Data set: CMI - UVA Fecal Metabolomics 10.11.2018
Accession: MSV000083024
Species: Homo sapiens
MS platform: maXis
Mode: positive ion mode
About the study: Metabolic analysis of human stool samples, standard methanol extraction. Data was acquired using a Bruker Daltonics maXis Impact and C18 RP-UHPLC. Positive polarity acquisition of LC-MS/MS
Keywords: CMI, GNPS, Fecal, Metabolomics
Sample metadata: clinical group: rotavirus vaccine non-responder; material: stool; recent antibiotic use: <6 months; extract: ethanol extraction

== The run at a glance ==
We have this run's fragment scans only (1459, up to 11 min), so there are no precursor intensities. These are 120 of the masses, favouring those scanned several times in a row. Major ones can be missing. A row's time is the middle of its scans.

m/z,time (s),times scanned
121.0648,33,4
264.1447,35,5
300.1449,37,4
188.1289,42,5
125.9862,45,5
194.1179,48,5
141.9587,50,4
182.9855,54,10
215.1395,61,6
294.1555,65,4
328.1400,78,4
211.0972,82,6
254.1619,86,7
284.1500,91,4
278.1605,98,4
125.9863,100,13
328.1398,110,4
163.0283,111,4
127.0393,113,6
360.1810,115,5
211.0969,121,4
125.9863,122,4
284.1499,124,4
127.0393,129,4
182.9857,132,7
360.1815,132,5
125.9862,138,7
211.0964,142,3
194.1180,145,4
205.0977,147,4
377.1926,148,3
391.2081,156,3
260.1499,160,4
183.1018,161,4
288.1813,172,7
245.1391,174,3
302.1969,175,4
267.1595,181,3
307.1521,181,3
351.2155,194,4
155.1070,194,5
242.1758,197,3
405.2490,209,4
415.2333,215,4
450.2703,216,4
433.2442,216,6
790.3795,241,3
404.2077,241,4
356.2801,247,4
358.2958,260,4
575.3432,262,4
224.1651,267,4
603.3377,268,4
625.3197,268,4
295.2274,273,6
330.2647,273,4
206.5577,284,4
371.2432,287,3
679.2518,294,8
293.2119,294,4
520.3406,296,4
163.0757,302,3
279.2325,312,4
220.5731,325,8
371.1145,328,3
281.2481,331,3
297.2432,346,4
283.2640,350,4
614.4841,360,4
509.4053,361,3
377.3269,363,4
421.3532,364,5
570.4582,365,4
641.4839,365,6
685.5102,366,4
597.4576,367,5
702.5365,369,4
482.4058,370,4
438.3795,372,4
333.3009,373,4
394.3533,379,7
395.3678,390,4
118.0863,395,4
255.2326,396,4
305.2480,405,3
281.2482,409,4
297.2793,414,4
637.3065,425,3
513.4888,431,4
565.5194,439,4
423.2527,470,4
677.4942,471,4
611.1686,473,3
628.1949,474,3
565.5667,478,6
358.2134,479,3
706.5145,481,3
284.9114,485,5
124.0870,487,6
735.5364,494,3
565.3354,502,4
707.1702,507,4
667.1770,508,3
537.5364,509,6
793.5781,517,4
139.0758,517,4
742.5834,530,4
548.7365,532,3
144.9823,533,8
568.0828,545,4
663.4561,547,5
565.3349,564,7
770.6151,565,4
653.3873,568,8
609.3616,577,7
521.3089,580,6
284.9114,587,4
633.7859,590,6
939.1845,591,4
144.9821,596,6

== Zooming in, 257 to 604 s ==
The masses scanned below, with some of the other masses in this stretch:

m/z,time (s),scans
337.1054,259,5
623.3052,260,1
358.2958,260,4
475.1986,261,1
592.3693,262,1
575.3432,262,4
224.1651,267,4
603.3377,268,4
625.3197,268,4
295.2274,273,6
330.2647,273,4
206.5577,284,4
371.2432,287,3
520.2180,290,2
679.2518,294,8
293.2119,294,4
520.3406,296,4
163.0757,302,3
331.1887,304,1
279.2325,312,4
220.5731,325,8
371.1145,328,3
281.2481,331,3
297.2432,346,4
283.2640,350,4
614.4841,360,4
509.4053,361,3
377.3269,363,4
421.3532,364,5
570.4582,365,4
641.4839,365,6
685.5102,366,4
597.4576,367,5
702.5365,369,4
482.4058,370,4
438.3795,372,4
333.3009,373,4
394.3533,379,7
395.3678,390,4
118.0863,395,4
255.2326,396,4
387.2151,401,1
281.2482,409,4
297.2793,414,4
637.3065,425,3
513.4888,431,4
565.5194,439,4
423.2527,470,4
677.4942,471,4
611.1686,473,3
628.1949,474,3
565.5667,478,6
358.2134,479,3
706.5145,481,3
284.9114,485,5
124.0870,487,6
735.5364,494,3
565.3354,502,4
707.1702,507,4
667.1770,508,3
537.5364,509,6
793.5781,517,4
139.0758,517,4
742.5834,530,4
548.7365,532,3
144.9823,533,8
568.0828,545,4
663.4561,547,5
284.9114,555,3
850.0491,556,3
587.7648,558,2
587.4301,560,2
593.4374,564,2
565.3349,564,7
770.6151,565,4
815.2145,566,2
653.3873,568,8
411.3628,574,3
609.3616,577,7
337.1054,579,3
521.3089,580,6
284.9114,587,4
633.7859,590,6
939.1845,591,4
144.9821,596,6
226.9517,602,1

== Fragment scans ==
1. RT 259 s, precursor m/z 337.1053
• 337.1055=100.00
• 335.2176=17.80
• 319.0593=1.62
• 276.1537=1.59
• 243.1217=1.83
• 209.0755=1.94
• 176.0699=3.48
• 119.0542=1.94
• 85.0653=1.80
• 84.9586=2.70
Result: Ion formula C18H18NaO5+; adduct and structure open. This ion alone may not settle the call.

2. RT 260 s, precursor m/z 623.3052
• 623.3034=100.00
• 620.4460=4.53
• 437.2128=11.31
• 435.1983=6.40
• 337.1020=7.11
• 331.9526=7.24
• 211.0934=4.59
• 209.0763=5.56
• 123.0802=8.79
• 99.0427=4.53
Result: Small ions: 123.0802 C8H11O+.

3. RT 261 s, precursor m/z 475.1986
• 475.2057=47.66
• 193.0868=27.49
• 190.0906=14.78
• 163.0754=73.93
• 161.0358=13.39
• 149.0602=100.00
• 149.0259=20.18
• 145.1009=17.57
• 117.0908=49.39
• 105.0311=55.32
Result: Tentative composition C25H31O9+. A better scan would help confirm this. Confidence 0.72.
Annotated peaks:
- 117.0908 C6H13O2+
- 145.1009 C11H13+
- 149.0602 C9H9O2+
- 163.0754 C10H11O2+
- 193.0868 C11H13O3+
Candidates for C25H30O9 [M+H]+, with the chance of each:
- O=C(OCCOCCOCCOCCOCCOC(=O)c1ccccc1)C(=O)c1ccccc1: 0.28
- something else: 0.72

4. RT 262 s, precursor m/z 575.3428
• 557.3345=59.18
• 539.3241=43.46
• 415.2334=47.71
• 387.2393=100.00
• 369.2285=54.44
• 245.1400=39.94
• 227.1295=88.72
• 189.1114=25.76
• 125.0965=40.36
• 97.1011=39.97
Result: Ion formula C29H51O11+; adduct and structure open.

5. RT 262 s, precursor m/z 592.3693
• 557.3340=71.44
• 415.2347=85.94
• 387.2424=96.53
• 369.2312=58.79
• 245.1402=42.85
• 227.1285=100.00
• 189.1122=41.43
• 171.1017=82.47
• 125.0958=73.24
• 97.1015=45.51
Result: Ion formula C29H54NO11+; adduct and structure open.

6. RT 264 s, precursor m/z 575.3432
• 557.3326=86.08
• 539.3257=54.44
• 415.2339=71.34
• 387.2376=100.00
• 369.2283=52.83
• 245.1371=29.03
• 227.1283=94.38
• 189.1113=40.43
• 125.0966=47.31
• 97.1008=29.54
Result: C29H51O11+; most likely C29H50O11 as [M+H]+. No structure assigned. Confidence 0.92.
Annotated peaks:
- 97.1008 C7H13+
- 125.0966 C8H13O+
- 189.1113 C9H17O4+
- 227.1283 C12H19O4+
- 369.2283 C20H33O6+
- 387.2376 C20H35O7+ (loss of C9H16O4)
- 415.2339 C21H35O8+ (loss of C8H16O3)
- 557.3326 C29H49O10+ (loss of H2O)

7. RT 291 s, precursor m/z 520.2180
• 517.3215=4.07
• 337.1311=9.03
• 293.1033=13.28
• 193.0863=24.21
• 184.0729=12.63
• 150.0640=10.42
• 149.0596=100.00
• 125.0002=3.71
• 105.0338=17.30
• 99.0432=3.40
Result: C26H34NO10+; most likely C26H30O10 as [M+NH4]+. No structure assigned. Confidence 0.95. Class: Benzene and substituted derivatives.
Annotated peaks:
- 105.0338 C7H5O+
- 149.0596 C9H9O2+
- 193.0863 C11H13O3+
Candidates for C26H30O10 [M+NH4]+, with the chance of each:
- O=C(CCC(=O)OCCOCCOC(=O)c1ccccc1)OCCOCCOC(=O)c1ccccc1 (in silico): 0.23
- something else: 0.77

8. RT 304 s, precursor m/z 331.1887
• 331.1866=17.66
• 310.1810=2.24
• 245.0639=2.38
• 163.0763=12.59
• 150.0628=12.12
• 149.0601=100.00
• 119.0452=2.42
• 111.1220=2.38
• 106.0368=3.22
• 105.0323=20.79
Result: Ion formula C18H28NaO4+; adduct and structure open. This ion alone may not settle the call. Confidence 0.93.
Annotated peaks:
- 149.0601 C9H9O2+ (loss of C9H19NaO2)
- 163.0763 C10H11O2+ (loss of C8H17NaO2)
- 331.1866 C18H28NaO4+ precursor

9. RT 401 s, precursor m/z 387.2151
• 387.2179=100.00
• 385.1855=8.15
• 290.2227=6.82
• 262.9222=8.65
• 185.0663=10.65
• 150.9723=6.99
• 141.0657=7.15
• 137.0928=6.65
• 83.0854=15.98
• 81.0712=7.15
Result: Small ions: 141.0657 C6H9N2O2+, 83.0854 C6H11+.

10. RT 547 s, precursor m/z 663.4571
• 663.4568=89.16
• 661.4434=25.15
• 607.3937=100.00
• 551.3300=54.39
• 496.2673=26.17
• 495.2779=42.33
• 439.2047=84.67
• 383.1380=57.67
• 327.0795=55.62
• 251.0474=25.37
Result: Ion formula C42H64O4P+; adduct and structure open. A better scan would help confirm this.

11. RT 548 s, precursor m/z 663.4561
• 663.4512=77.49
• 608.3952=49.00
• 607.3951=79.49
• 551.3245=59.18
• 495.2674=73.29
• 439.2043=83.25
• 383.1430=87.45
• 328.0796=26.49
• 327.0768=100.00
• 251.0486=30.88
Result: Ion formula C42H64O4P+; adduct and structure open. A better scan would help confirm this.

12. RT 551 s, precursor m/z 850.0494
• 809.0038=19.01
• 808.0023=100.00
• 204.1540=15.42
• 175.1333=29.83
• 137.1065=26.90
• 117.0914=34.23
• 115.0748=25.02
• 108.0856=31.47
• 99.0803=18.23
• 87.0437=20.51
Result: Losses from the precursor: C3H6 to 808.0023. Small ions: 117.0914 C6H13O2+, 99.0803 C6H11O+, 87.0437 C4H7O2+.

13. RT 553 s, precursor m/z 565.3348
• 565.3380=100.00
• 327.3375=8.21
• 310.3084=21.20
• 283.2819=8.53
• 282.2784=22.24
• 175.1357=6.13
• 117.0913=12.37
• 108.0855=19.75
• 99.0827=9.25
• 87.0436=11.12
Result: Small ions: 117.0913 C6H13O2+, 87.0436 C4H7O2+.

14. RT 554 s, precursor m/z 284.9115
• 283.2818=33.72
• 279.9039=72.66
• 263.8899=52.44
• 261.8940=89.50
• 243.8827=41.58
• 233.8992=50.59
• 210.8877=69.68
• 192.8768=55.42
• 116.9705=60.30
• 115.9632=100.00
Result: Reads as inorganic or metal-containing ion. Confidence 0.65.

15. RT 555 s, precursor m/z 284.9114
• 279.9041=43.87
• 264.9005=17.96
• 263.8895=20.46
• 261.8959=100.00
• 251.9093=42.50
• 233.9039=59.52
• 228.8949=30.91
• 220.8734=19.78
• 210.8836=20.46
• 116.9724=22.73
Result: Reads as inorganic or metal-containing ion. Confidence 0.65.

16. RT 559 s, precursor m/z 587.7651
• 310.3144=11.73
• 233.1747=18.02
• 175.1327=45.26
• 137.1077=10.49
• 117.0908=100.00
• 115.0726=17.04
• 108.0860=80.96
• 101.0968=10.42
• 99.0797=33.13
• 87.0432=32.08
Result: Small ions: 137.1077 C8H13N2+, 117.0908 C6H13O2+.

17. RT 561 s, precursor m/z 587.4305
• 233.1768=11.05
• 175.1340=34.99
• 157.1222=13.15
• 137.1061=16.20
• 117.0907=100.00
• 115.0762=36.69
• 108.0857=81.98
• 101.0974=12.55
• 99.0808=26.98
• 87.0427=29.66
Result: Small ions: 157.1222 C9H17O2+, 117.0907 C6H13O2+, 99.0808 C6H11O+.

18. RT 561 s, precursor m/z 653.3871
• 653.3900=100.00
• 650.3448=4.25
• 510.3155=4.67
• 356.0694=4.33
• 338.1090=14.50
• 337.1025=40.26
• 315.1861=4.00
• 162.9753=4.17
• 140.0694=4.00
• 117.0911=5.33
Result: Small ions: 117.0911 C6H13O2+.

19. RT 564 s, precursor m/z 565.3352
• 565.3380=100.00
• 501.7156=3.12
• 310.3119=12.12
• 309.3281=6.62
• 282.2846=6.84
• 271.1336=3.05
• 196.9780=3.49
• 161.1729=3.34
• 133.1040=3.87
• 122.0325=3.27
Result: Unknown.

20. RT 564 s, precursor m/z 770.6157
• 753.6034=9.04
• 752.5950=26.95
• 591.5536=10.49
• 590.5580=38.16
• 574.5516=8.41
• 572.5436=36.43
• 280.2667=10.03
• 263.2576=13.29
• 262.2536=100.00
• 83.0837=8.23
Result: Ion formula C44H84NO9+; adduct and structure open. A better scan would help confirm this.

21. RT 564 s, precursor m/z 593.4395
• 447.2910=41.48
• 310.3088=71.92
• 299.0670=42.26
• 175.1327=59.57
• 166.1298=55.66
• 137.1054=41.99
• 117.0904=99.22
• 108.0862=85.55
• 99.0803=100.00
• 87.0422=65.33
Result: Tentative composition C33H62NaO7+. This spectrum alone may not be enough to confirm it. Some main peaks are unassigned, so the spectrum may be mixed.

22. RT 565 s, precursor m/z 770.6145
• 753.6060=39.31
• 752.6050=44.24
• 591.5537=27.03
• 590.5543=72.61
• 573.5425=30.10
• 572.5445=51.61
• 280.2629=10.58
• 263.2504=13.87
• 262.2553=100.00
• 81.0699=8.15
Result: Ion formula C44H84NO9+; adduct and structure open. A better scan would help confirm this.

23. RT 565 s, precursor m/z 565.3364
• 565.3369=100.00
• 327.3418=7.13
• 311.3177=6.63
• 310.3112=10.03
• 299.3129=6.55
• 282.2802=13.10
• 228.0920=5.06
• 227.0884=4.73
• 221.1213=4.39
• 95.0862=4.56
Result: Unassigned.

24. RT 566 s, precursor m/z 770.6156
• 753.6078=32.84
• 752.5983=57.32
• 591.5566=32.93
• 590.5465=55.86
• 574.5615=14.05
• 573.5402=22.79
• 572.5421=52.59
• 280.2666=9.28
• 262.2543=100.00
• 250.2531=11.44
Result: Ion formula C44H84NO9+; adduct and structure open. A better scan would help confirm this.

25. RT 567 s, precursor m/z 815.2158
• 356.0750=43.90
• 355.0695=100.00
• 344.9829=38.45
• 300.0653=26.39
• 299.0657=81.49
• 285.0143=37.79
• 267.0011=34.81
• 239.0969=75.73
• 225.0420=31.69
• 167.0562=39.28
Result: Reads as siloxane background ion. Confidence 0.95.

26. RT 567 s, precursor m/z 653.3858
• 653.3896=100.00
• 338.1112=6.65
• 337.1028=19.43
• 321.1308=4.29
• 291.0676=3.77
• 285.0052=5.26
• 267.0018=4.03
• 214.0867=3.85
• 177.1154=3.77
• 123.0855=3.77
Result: Not annotated.

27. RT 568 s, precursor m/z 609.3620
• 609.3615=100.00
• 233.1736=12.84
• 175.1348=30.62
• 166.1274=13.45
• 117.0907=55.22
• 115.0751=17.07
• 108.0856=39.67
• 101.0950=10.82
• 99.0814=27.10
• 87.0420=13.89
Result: Small ions: 117.0907 C6H13O2+, 115.0751 C6H11O2+.

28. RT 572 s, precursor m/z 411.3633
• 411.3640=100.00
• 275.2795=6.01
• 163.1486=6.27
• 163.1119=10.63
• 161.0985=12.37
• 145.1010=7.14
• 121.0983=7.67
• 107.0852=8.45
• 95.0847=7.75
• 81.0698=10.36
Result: Tentative composition C29H47O+.

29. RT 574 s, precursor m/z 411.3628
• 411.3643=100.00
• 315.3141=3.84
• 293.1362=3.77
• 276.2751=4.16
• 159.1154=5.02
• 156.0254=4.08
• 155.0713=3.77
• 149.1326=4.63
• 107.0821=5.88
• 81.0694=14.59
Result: Tentative composition C29H47O+.

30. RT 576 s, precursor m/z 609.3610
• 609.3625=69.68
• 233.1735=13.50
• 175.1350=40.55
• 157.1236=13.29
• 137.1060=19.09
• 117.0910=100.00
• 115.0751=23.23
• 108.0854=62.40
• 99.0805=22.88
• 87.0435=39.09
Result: Small ions: 117.0910 C6H13O2+, 115.0751 C6H11O2+, 99.0805 C6H11O+.

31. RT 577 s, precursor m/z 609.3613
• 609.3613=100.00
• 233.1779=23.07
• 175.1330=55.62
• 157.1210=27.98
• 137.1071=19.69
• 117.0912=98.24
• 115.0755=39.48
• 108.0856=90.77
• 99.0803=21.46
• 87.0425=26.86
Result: Small ions: 137.1071 C8H13N2+, 117.0912 C6H13O2+, 115.0755 C6H11O2+, 99.0803 C6H11O+.

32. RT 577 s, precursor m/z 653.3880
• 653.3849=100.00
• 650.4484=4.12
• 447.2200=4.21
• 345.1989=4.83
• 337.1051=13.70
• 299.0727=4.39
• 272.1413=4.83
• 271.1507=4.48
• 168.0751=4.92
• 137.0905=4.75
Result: No confident match or formula.

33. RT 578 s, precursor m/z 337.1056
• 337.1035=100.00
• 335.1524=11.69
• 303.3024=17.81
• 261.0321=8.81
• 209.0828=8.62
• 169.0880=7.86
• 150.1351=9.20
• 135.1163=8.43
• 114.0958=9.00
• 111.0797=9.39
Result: Tentative composition C18H18NaO5+. A better scan would help confirm this.

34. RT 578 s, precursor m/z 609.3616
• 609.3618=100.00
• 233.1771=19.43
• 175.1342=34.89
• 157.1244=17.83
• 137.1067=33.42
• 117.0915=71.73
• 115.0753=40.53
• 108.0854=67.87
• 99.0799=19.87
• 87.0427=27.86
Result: Small ions: 115.0753 C6H11O2+.

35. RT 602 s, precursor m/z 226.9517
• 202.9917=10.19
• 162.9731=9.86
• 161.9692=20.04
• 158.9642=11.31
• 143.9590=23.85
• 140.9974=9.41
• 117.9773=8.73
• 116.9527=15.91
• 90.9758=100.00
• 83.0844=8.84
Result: Reads as salt cluster ion. Confidence 0.65.

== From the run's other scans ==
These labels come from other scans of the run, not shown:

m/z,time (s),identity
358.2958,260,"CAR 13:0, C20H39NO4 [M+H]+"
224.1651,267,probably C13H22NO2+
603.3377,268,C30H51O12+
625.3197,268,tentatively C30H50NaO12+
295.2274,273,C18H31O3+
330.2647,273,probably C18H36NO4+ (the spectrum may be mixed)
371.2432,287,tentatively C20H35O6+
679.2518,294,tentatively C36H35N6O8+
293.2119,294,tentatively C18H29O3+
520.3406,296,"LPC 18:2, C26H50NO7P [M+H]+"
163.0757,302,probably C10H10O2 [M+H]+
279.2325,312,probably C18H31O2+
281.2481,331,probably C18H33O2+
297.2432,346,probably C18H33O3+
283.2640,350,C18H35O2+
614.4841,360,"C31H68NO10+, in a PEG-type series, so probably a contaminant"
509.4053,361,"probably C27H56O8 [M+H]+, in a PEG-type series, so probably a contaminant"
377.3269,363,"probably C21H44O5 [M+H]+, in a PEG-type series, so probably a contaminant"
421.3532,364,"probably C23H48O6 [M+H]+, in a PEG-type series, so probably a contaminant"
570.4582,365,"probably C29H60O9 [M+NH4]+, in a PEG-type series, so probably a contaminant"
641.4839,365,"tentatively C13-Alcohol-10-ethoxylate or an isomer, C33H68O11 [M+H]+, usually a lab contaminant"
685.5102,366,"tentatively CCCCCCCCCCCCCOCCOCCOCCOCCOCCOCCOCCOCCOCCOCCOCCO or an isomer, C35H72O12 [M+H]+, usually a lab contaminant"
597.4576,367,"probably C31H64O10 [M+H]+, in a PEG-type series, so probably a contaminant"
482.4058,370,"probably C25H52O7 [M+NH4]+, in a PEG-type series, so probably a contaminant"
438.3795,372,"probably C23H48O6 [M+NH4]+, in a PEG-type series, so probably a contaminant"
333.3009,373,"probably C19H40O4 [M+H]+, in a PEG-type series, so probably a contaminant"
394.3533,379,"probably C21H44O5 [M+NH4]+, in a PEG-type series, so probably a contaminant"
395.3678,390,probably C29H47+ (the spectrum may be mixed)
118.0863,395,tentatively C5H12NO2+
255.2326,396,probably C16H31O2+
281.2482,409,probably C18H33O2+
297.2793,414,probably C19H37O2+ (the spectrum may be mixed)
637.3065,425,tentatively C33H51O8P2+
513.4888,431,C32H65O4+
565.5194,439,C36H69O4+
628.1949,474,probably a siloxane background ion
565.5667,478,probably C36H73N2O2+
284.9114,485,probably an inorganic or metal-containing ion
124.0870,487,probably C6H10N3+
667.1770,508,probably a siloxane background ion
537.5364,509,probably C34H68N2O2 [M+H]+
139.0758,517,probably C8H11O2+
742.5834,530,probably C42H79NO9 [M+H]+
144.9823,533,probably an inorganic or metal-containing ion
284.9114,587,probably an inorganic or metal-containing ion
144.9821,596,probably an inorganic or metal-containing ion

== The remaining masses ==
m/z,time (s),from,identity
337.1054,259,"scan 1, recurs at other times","probably C18H18NaO5+ (perhaps background, or a peak's tail)"
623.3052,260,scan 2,unassigned
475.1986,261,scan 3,tentatively C25H31O9+
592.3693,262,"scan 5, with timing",probably [M+NH4]+ of the molecule that gives 575.3432 (C29H50O11)
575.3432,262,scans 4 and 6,probably C29H50O11 [M+H]+
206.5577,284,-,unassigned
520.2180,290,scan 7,probably C26H30O10 [M+NH4]+
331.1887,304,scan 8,probably C18H28NaO4+
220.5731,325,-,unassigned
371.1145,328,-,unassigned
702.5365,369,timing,"probably [M+NH4]+ of the molecule that gives 685.5102 (C35H72O12), usually a lab contaminant"
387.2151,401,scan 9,unassigned
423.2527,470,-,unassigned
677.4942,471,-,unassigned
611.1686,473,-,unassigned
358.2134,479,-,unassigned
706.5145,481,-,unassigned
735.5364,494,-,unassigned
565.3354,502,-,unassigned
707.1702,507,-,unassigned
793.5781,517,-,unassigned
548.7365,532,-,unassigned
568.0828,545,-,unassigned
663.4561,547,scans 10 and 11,probably C42H64O4P+
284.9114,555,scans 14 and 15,probably an inorganic or metal-containing ion
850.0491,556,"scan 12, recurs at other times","unassigned (perhaps background, or a peak's tail)"
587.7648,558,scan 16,unassigned
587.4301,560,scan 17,unassigned
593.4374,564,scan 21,tentatively C33H62NaO7+ (the spectrum may be mixed)
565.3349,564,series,"likely an ethoxylated polymer, in a series with steps of C2H4O"
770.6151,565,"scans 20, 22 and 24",probably C44H84NO9+
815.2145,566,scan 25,probably a siloxane background ion
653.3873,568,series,"likely an ethoxylated polymer, in a series with steps of C2H4O"
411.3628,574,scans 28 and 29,tentatively C29H47O+
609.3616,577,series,"likely an ethoxylated polymer, in a series with steps of C2H4O"
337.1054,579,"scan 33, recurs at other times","tentatively C18H18NaO5+ (perhaps background, or a peak's tail)"
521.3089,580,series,"likely an ethoxylated polymer, in a series with steps of C2H4O"
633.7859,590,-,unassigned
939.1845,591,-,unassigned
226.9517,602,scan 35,probably a salt cluster ion

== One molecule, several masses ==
- At 262 s, 2 masses probably come from one molecule, C29H50O11: 575.3432 [M+H]+ and 592.3693 [M+NH4]+.
- At 366 s, 2 masses probably come from one molecule, tentatively CCCCCCCCCCCCCOCCOCCOCCOCCOCCOCCOCCOCCOCCOCCOCCO or an isomer (C35H72O12), usually a lab contaminant: 685.5102 [M+H]+ and 702.5365 [M+NH4]+.